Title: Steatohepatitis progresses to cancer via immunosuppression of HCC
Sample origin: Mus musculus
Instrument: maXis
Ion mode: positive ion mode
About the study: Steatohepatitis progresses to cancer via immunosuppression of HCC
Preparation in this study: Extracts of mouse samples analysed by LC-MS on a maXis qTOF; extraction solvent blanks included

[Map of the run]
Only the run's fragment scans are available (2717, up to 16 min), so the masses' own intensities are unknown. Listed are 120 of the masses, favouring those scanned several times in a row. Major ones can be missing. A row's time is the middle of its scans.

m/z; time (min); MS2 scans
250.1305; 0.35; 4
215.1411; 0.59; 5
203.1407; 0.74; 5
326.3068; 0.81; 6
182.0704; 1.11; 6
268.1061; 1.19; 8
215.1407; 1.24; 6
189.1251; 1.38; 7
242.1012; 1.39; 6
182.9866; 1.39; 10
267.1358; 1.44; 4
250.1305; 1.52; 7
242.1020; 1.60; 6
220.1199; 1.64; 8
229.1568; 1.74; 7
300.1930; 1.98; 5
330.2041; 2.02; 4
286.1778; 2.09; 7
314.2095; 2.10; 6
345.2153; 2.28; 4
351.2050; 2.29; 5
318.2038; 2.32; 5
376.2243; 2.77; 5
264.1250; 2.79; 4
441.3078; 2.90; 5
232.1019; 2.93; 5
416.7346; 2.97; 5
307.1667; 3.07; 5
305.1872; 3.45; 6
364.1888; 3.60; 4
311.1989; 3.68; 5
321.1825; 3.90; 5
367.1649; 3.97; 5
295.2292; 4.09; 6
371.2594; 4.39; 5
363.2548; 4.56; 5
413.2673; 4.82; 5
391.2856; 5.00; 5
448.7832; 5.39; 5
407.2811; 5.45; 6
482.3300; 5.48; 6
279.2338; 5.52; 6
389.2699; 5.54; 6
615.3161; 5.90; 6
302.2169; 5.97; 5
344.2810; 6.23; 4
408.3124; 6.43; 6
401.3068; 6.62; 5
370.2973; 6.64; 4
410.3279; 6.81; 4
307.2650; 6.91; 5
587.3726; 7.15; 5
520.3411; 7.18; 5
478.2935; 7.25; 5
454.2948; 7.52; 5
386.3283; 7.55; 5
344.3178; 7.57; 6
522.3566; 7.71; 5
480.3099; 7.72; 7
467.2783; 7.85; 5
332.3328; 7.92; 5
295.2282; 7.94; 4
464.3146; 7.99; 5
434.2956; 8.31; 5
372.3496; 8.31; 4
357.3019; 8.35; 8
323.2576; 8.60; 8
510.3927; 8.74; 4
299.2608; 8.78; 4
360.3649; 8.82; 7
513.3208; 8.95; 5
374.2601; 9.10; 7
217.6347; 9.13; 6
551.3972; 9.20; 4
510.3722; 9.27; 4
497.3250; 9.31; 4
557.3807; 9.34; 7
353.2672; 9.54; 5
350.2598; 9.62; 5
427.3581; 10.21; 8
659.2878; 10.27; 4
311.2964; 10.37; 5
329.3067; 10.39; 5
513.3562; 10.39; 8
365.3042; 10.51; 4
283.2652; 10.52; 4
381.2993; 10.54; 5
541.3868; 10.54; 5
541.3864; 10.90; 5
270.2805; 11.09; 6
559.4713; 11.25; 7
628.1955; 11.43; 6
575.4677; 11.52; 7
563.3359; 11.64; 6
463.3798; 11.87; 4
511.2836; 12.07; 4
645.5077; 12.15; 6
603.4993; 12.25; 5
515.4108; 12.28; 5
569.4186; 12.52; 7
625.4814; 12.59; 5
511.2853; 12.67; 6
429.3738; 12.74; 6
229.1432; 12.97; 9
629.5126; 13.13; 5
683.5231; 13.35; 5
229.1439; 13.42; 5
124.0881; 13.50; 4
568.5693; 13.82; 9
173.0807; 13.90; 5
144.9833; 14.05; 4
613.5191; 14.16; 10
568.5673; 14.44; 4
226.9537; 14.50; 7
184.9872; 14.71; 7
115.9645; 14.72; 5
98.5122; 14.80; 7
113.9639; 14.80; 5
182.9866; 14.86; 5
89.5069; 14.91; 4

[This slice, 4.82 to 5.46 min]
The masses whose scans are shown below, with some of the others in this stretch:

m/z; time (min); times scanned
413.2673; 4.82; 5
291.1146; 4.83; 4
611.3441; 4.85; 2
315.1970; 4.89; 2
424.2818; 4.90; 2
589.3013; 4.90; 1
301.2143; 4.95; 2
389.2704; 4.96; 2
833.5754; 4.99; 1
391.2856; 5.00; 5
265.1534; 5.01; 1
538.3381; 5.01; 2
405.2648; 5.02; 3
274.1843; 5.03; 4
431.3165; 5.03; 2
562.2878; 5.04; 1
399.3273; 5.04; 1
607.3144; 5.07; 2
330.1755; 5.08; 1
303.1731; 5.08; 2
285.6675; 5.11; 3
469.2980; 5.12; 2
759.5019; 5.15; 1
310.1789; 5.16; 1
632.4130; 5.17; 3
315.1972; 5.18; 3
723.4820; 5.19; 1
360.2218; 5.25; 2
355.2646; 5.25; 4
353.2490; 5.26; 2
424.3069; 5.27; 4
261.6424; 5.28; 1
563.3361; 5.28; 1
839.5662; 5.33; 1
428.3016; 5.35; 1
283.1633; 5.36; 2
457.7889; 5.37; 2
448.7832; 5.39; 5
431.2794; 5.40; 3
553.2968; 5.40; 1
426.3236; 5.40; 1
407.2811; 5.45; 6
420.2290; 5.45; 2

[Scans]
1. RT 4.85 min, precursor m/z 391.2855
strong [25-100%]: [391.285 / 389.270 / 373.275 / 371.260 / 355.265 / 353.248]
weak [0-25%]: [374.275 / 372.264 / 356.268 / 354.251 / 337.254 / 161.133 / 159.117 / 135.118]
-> The ion is C24H39O4+.

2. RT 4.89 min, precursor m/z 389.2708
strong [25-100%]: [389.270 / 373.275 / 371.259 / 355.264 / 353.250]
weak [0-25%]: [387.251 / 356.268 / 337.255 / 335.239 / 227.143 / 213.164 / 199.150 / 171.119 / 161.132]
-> The ion is C24H37O4+.

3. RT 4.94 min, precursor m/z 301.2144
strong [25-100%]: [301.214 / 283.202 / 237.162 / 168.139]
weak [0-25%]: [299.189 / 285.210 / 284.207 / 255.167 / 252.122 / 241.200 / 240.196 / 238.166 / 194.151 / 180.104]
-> Formula candidates: C15H29N2O4+, score 0.55. Top candidate: [M+H]+ of C15H28N2O4. Under C15H29N2O4+: assigned ions: 283.202 C15H27N2O3+, 240.196 C14H26NO2+, 237.162 C13H21N2O2+, 168.139 C10H18NO+. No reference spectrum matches.

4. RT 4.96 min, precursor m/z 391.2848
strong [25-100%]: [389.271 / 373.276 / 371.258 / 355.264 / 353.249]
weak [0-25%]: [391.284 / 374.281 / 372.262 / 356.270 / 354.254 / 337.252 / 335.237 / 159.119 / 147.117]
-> The ion is C24H39O4+.

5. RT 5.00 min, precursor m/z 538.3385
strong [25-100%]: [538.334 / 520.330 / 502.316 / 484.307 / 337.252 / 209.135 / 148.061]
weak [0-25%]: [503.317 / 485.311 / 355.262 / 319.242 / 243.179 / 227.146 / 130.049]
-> [M+H]+ of C29H47NO8; probably Glu-CA, CC(CCC(=O)NC(CCC(=O)O)C(=O)O)C1CCC2C3C(O)CC4CC(O)CCC4(C)C3CC(O)C12C or a near isomer. Estimated probability 0.80. Class: Steroids and steroid derivatives.
Structure candidates for C29H47NO8 [M+H]+, most likely first: Glu-CA, CC(CCC(=O)NC(CCC(=O)O)C(=O)O)C1CCC2C3C(O)CC4CC(O)CCC4(C)C3CC(O)C12C (0.19); something else (0.81)
Peak assignments: 538.334 C29H48NO8+ (precursor); 520.330 C29H46NO7+; 502.316 C29H44NO6+; 484.307 C29H42NO5+; 355.262 C24H35O2+; 209.135 C16H17+; 148.061 C5H10NO4+

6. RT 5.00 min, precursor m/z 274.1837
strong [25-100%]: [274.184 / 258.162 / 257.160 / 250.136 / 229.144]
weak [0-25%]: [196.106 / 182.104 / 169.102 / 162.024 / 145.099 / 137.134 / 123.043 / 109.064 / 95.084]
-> Small ions: 137.134 C10H17+. No formula scored well. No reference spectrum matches.

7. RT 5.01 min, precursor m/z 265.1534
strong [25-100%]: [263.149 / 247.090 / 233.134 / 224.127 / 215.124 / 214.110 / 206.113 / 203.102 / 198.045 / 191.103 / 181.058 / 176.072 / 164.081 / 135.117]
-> No formula scored well. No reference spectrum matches.

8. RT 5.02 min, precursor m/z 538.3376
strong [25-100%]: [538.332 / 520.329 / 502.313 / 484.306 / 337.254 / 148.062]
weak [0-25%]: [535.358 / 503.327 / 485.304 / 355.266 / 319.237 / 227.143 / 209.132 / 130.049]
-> [M+H]+ of C29H47NO8; probably Glu-CA, CC(CCC(=O)NC(CCC(=O)O)C(=O)O)C1CCC2C3C(O)CC4CC(O)CCC4(C)C3CC(O)C12C or a near isomer. Estimated probability 0.80. Class: Steroids and steroid derivatives.
Structure candidates for C29H47NO8 [M+H]+, most likely first: Glu-CA, CC(CCC(=O)NC(CCC(=O)O)C(=O)O)C1CCC2C3C(O)CC4CC(O)CCC4(C)C3CC(O)C12C (0.19); something else (0.81)
Peak assignments: 520.329 C29H46NO7+; 355.266 C24H35O2+; 227.143 C16H19O+; 209.132 C16H17+; 148.062 C5H10NO4+; 130.049 C5H8NO3+

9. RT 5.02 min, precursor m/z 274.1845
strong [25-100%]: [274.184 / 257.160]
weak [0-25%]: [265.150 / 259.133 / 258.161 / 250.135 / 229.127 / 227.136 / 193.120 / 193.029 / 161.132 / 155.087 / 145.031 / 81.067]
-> Losses from the precursor: NH3 to 257.160, C2H7N to 229.127. Formula candidates: C14H28NO2S+, score 0.12. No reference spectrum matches.

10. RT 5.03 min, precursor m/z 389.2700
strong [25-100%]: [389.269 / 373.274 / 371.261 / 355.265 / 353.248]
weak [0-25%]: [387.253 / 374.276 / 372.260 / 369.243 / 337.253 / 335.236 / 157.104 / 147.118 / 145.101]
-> The ion is C24H37O4+.

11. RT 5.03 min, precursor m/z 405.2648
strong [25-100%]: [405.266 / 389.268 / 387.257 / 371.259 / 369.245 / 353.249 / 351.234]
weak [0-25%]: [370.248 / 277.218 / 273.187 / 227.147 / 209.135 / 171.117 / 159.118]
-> Best ion formula, uncertain: C24H37O5+. Estimated probability 0.51.
Peak assignments: 405.266 C24H37O5+ (precursor); 387.257 C24H35O4+; 369.245 C24H33O3+; 351.234 C24H31O2+; 277.218 C18H29O2+; 273.187 C18H25O2+; 209.135 C16H17+; 171.117 C13H15+; 159.118 C12H15+

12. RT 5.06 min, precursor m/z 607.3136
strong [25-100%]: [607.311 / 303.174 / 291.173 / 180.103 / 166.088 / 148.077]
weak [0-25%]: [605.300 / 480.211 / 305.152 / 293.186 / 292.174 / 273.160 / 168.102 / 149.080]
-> Likely formula C33H42N4O7 ([M+H]+, ion C33H43N4O7+). Estimated probability 0.91. Class: Tetrapyrroles and derivatives.
Peak assignments: 607.311 C33H43N4O7+ (precursor); 305.152 C16H21N2O4+; 291.173 C16H23N2O3+; 273.160 C16H21N2O2+; 180.103 C10H14NO2+; 166.088 C9H12NO2+; 148.077 C9H10NO+

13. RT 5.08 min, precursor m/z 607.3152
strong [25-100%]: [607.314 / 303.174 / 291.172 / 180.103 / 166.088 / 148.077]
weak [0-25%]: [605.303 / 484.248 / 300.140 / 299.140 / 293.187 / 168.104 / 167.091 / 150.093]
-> Likely formula C33H42N4O7 ([M+H]+, ion C33H43N4O7+). Estimated probability 0.74.
Peak assignments: 607.314 C33H43N4O7+ (precursor); 300.140 C21H18NO+; 299.140 C17H19N2O3+; 293.187 C16H25N2O3+; 291.172 C16H23N2O3+; 180.103 C10H14NO2+; 168.104 C9H14NO2+; 166.088 C9H12NO2+; 150.093 C9H12NO+; 148.077 C9H10NO+

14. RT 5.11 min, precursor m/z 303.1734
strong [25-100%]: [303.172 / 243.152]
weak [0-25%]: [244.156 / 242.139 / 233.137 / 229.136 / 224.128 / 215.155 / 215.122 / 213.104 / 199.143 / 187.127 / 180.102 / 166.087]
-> Likely formula C17H22N2O3 ([M+H]+, ion C17H23N2O3+). This scan alone may not settle the call. Estimated probability 0.74.
Peak assignments: 303.172 C17H23N2O3+ (precursor); 243.152 C15H19N2O+; 229.136 C14H17N2O+; 224.128 C12H18NO3+; 215.155 C14H19N2+; 213.104 C13H13N2O+; 180.102 C10H14NO2+; 166.087 C9H12NO2+

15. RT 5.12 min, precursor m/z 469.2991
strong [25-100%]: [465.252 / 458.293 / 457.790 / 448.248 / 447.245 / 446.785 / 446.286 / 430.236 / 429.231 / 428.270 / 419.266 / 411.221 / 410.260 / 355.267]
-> No formula scored well. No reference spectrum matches.

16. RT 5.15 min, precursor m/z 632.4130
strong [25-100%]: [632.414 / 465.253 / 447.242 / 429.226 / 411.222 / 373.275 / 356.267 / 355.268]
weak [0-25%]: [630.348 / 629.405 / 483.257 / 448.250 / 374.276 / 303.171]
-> Best ion formula, uncertain: C36H58NO8+. This scan alone may not settle the call. Estimated probability 0.70.
Peak assignments: 632.414 C36H58NO8+ (precursor); 465.253 C25H37O8+; 447.242 C25H35O7+; 429.226 C25H33O6+; 373.275 C24H37O3+; 355.268 C24H35O2+

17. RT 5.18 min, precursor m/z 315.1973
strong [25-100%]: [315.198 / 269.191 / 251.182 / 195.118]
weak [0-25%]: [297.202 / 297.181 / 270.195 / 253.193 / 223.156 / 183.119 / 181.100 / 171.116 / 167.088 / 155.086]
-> The ion is C20H27O3+. This scan alone may not settle the call. Estimated probability 0.98.
Peak assignments: 315.198 C20H27O3+ (precursor); 269.191 C19H25O+; 251.182 C19H23+; 195.118 C15H15+; 183.119 C14H15+; 171.116 C13H15+; 155.086 C12H11+

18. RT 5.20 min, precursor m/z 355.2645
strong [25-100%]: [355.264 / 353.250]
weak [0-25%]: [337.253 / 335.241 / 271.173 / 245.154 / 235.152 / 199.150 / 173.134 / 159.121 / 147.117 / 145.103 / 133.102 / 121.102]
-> The ion is C24H35O2+.

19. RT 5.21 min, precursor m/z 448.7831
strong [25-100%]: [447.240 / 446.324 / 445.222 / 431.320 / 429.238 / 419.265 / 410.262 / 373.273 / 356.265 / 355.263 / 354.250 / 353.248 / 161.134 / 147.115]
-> Small ions: 161.134 C12H17+. No formula scored well. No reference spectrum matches.

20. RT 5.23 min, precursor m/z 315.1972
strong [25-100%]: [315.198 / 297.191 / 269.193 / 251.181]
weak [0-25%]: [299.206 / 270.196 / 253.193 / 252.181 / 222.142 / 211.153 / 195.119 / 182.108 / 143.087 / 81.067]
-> Likely formula C20H26O3 ([M+H]+, ion C20H27O3+). Estimated probability 0.73.
Peak assignments: 315.198 C20H27O3+ (precursor); 269.193 C19H25O+; 251.181 C19H23+; 195.119 C15H15+; 143.087 C11H11+

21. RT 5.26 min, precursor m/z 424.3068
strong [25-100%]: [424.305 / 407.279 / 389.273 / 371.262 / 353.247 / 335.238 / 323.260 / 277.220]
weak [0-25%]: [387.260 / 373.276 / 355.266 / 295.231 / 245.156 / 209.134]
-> Tentatively 7-Ketodeoxycholic acid, CC(CCC(=O)O)C1CCC2C3C(=O)CC4CC(O)CCC4(C)C3CC(O)C12C (C24H38O5, [M+NH4]+). Estimated probability 0.62. Class: Steroids and steroid derivatives.
Structure candidates for C24H38O5 [M+NH4]+, most likely first: 7-Ketodeoxycholic acid, CC(CCC(=O)O)C1CCC2C3C(=O)CC4CC(O)CCC4(C)C3CC(O)C12C (0.62); CC(CCC(=O)O)C1CCC2C3C(=O)CC4CC(O)CCC4(C)C3C(O)CC12C (0.05); CC(CCC(=O)O)C1CCC2C3C(=O)C(O)C4CC(O)CCC4(C)C3CCC12C (0.04); COC(=O)CC(C)C1CCC2C3C(=O)CC4CC(O)CCC4(C)C3CC(O)C12C (0.04); something else (0.25)
Peak assignments: 424.305 C24H42NO5+ (precursor); 407.279 C24H39O5+; 389.273 C24H37O4+; 371.262 C24H35O3+; 353.247 C24H33O2+; 335.238 C24H31O+; 323.260 C20H35O3+; 209.134 C16H17+

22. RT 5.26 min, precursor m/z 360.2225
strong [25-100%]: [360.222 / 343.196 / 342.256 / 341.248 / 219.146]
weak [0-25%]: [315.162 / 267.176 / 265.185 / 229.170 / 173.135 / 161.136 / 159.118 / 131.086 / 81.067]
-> Losses from the precursor: NH3 to 343.196. Small ions: 159.118 C12H15+. No formula scored well. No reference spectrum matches.

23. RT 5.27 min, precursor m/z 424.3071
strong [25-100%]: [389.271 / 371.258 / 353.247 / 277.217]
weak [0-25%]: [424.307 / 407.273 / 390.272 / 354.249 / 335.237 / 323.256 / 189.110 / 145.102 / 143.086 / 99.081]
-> Likely formula C24H38O5 ([M+NH4]+, ion C24H42NO5+). Estimated probability 0.78. Class: Steroids and steroid derivatives.
Structure candidates for C24H38O5 [M+NH4]+, most likely first: 3-alpha-7-beta-12-keto, CC(CCC(=O)O)C1CCC2C3C(O)CC4CC(O)CCC4(C)C3CC(=O)C12C (0.22); 7-Ketodeoxycholic acid, CC(CCC(=O)O)C1CCC2C3C(=O)CC4CC(O)CCC4(C)C3CC(O)C12C (0.10); 3beta,7alpha,12alpha-Trihydroxychol-5-en-24-oic Acid, CC(CCC(=O)O)C1CCC2C3C(O)C=C4CC(O)CCC4(C)C3CC(O)C12C (0.05); something else (0.63)
Peak assignments: 424.307 C24H42NO5+ (precursor); 389.271 C24H37O4+; 371.258 C24H35O3+; 353.247 C24H33O2+; 335.237 C24H31O+; 277.217 C18H29O2+; 145.102 C11H13+; 143.086 C11H11+; 99.081 C6H11O+

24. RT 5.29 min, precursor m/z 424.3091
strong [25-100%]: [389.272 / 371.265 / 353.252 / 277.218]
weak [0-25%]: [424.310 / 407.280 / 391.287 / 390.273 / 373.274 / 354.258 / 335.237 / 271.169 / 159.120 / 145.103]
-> Best ion formula, uncertain: C24H42NO5+. Estimated probability 0.68. Class: Steroids and steroid derivatives.
Peak assignments: 424.310 C24H42NO5+ (precursor); 407.280 C24H39O5+; 389.272 C24H37O4+; 353.252 C24H33O2+; 335.237 C24H31O+; 277.218 C18H29O2+; 145.103 C11H13+

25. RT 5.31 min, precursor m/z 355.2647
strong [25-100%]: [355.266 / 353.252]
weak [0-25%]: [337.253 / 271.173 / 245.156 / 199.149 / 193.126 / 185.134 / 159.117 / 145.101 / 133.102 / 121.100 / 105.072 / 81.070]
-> The ion is C24H35O2+. Estimated probability 0.99. Class: Steroids and steroid derivatives.
Peak assignments: 355.266 C24H35O2+ (precursor); 337.253 C24H33O+; 245.156 C16H21O2+; 199.149 C15H19+; 185.134 C14H17+; 159.117 C12H15+; 145.101 C11H13+; 133.102 C10H13+; 105.072 C8H9+; 81.070 C6H9+

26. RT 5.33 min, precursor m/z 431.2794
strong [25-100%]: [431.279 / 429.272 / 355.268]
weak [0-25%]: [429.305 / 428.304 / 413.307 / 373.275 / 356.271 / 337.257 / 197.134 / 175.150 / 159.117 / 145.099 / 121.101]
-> Best ion formula, uncertain: C24H40NaO5+. This scan alone may not settle the call. Estimated probability 0.81.
Peak assignments: 431.279 C24H40NaO5+ (precursor); 355.268 C24H35O2+; 337.257 C24H33O+; 197.134 C15H17+; 175.150 C13H19+; 159.117 C12H15+; 121.101 C9H13+

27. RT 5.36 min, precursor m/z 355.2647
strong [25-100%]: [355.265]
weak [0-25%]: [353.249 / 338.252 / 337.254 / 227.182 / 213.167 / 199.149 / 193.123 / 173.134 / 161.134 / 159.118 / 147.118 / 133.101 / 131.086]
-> The ion is C24H35O2+. Estimated probability 1.00. Class: Steroids and steroid derivatives.
Peak assignments: 355.265 C24H35O2+ (precursor); 337.254 C24H33O+; 227.182 C17H23+; 199.149 C15H19+; 193.123 C12H17O2+; 173.134 C13H17+; 161.134 C12H17+; 159.118 C12H15+; 147.118 C11H15+; 133.101 C10H13+; 131.086 C10H11+

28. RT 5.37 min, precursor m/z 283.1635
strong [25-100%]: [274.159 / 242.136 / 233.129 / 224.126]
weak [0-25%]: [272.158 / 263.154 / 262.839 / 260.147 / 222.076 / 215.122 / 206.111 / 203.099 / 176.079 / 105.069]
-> Best ion formula, uncertain: C12H24N2NaO4+. This scan alone may not settle the call. Estimated probability 0.80.
Peak assignments: 242.136 C10H21NNaO4+; 224.126 C10H19NNaO3+

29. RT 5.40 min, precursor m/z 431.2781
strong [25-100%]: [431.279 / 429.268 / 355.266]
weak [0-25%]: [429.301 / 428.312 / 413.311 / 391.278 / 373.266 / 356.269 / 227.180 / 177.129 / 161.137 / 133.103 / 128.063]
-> The ion is C24H40NaO5+. This scan alone may not settle the call.

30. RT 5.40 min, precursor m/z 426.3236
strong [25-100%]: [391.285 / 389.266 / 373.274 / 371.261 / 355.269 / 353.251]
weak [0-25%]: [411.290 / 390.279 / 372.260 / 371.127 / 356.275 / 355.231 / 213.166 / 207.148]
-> No formula scored well. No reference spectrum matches.

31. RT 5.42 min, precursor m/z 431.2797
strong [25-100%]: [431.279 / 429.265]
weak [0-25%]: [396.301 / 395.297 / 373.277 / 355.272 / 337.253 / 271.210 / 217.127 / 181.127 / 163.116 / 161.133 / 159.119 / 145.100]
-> The ion is C24H40NaO5+. This scan alone may not settle the call.

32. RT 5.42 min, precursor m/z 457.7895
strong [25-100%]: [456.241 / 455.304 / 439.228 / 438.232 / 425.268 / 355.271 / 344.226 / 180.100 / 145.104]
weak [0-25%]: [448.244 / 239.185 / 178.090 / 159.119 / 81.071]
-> Small ions: 81.071 C6H9+. No formula scored well. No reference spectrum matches.

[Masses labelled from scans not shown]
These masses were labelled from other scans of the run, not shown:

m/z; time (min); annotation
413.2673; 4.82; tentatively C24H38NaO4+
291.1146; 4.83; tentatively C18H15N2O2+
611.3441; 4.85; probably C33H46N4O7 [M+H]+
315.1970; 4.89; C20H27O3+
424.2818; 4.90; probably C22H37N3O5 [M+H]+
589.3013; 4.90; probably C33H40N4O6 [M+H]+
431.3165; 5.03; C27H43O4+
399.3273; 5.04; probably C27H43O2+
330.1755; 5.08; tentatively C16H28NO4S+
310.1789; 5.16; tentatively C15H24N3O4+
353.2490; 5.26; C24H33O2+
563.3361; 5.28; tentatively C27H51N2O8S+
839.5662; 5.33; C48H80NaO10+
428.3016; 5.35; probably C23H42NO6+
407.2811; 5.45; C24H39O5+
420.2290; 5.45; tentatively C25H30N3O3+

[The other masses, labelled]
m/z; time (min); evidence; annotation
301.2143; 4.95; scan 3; unknown
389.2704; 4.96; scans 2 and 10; probably C24H37O4+
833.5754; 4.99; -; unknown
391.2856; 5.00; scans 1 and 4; probably C24H39O4+
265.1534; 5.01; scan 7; unknown
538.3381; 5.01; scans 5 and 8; likely Glu-CA or an isomer, C29H47NO8 [M+H]+
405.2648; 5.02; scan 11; tentatively C24H37O5+
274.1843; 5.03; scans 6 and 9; unknown
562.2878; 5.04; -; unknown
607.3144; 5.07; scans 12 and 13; probably C33H42N4O7 [M+H]+
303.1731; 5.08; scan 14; probably C17H22N2O3 [M+H]+
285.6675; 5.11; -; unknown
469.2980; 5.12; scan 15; unknown
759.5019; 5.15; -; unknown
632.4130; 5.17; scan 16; tentatively C36H58NO8+
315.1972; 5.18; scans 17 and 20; probably C20H26O3 [M+H]+
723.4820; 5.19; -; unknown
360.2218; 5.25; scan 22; unknown
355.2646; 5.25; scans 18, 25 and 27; probably C24H35O2+
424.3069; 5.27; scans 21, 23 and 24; tentatively 7-Ketodeoxycholic acid, C24H38O5 [M+NH4]+
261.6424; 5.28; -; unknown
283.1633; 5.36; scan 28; tentatively C12H24N2NaO4+
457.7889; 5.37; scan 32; unknown
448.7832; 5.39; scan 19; unknown
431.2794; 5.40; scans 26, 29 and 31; tentatively C24H40NaO5+
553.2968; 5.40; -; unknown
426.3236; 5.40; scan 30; unknown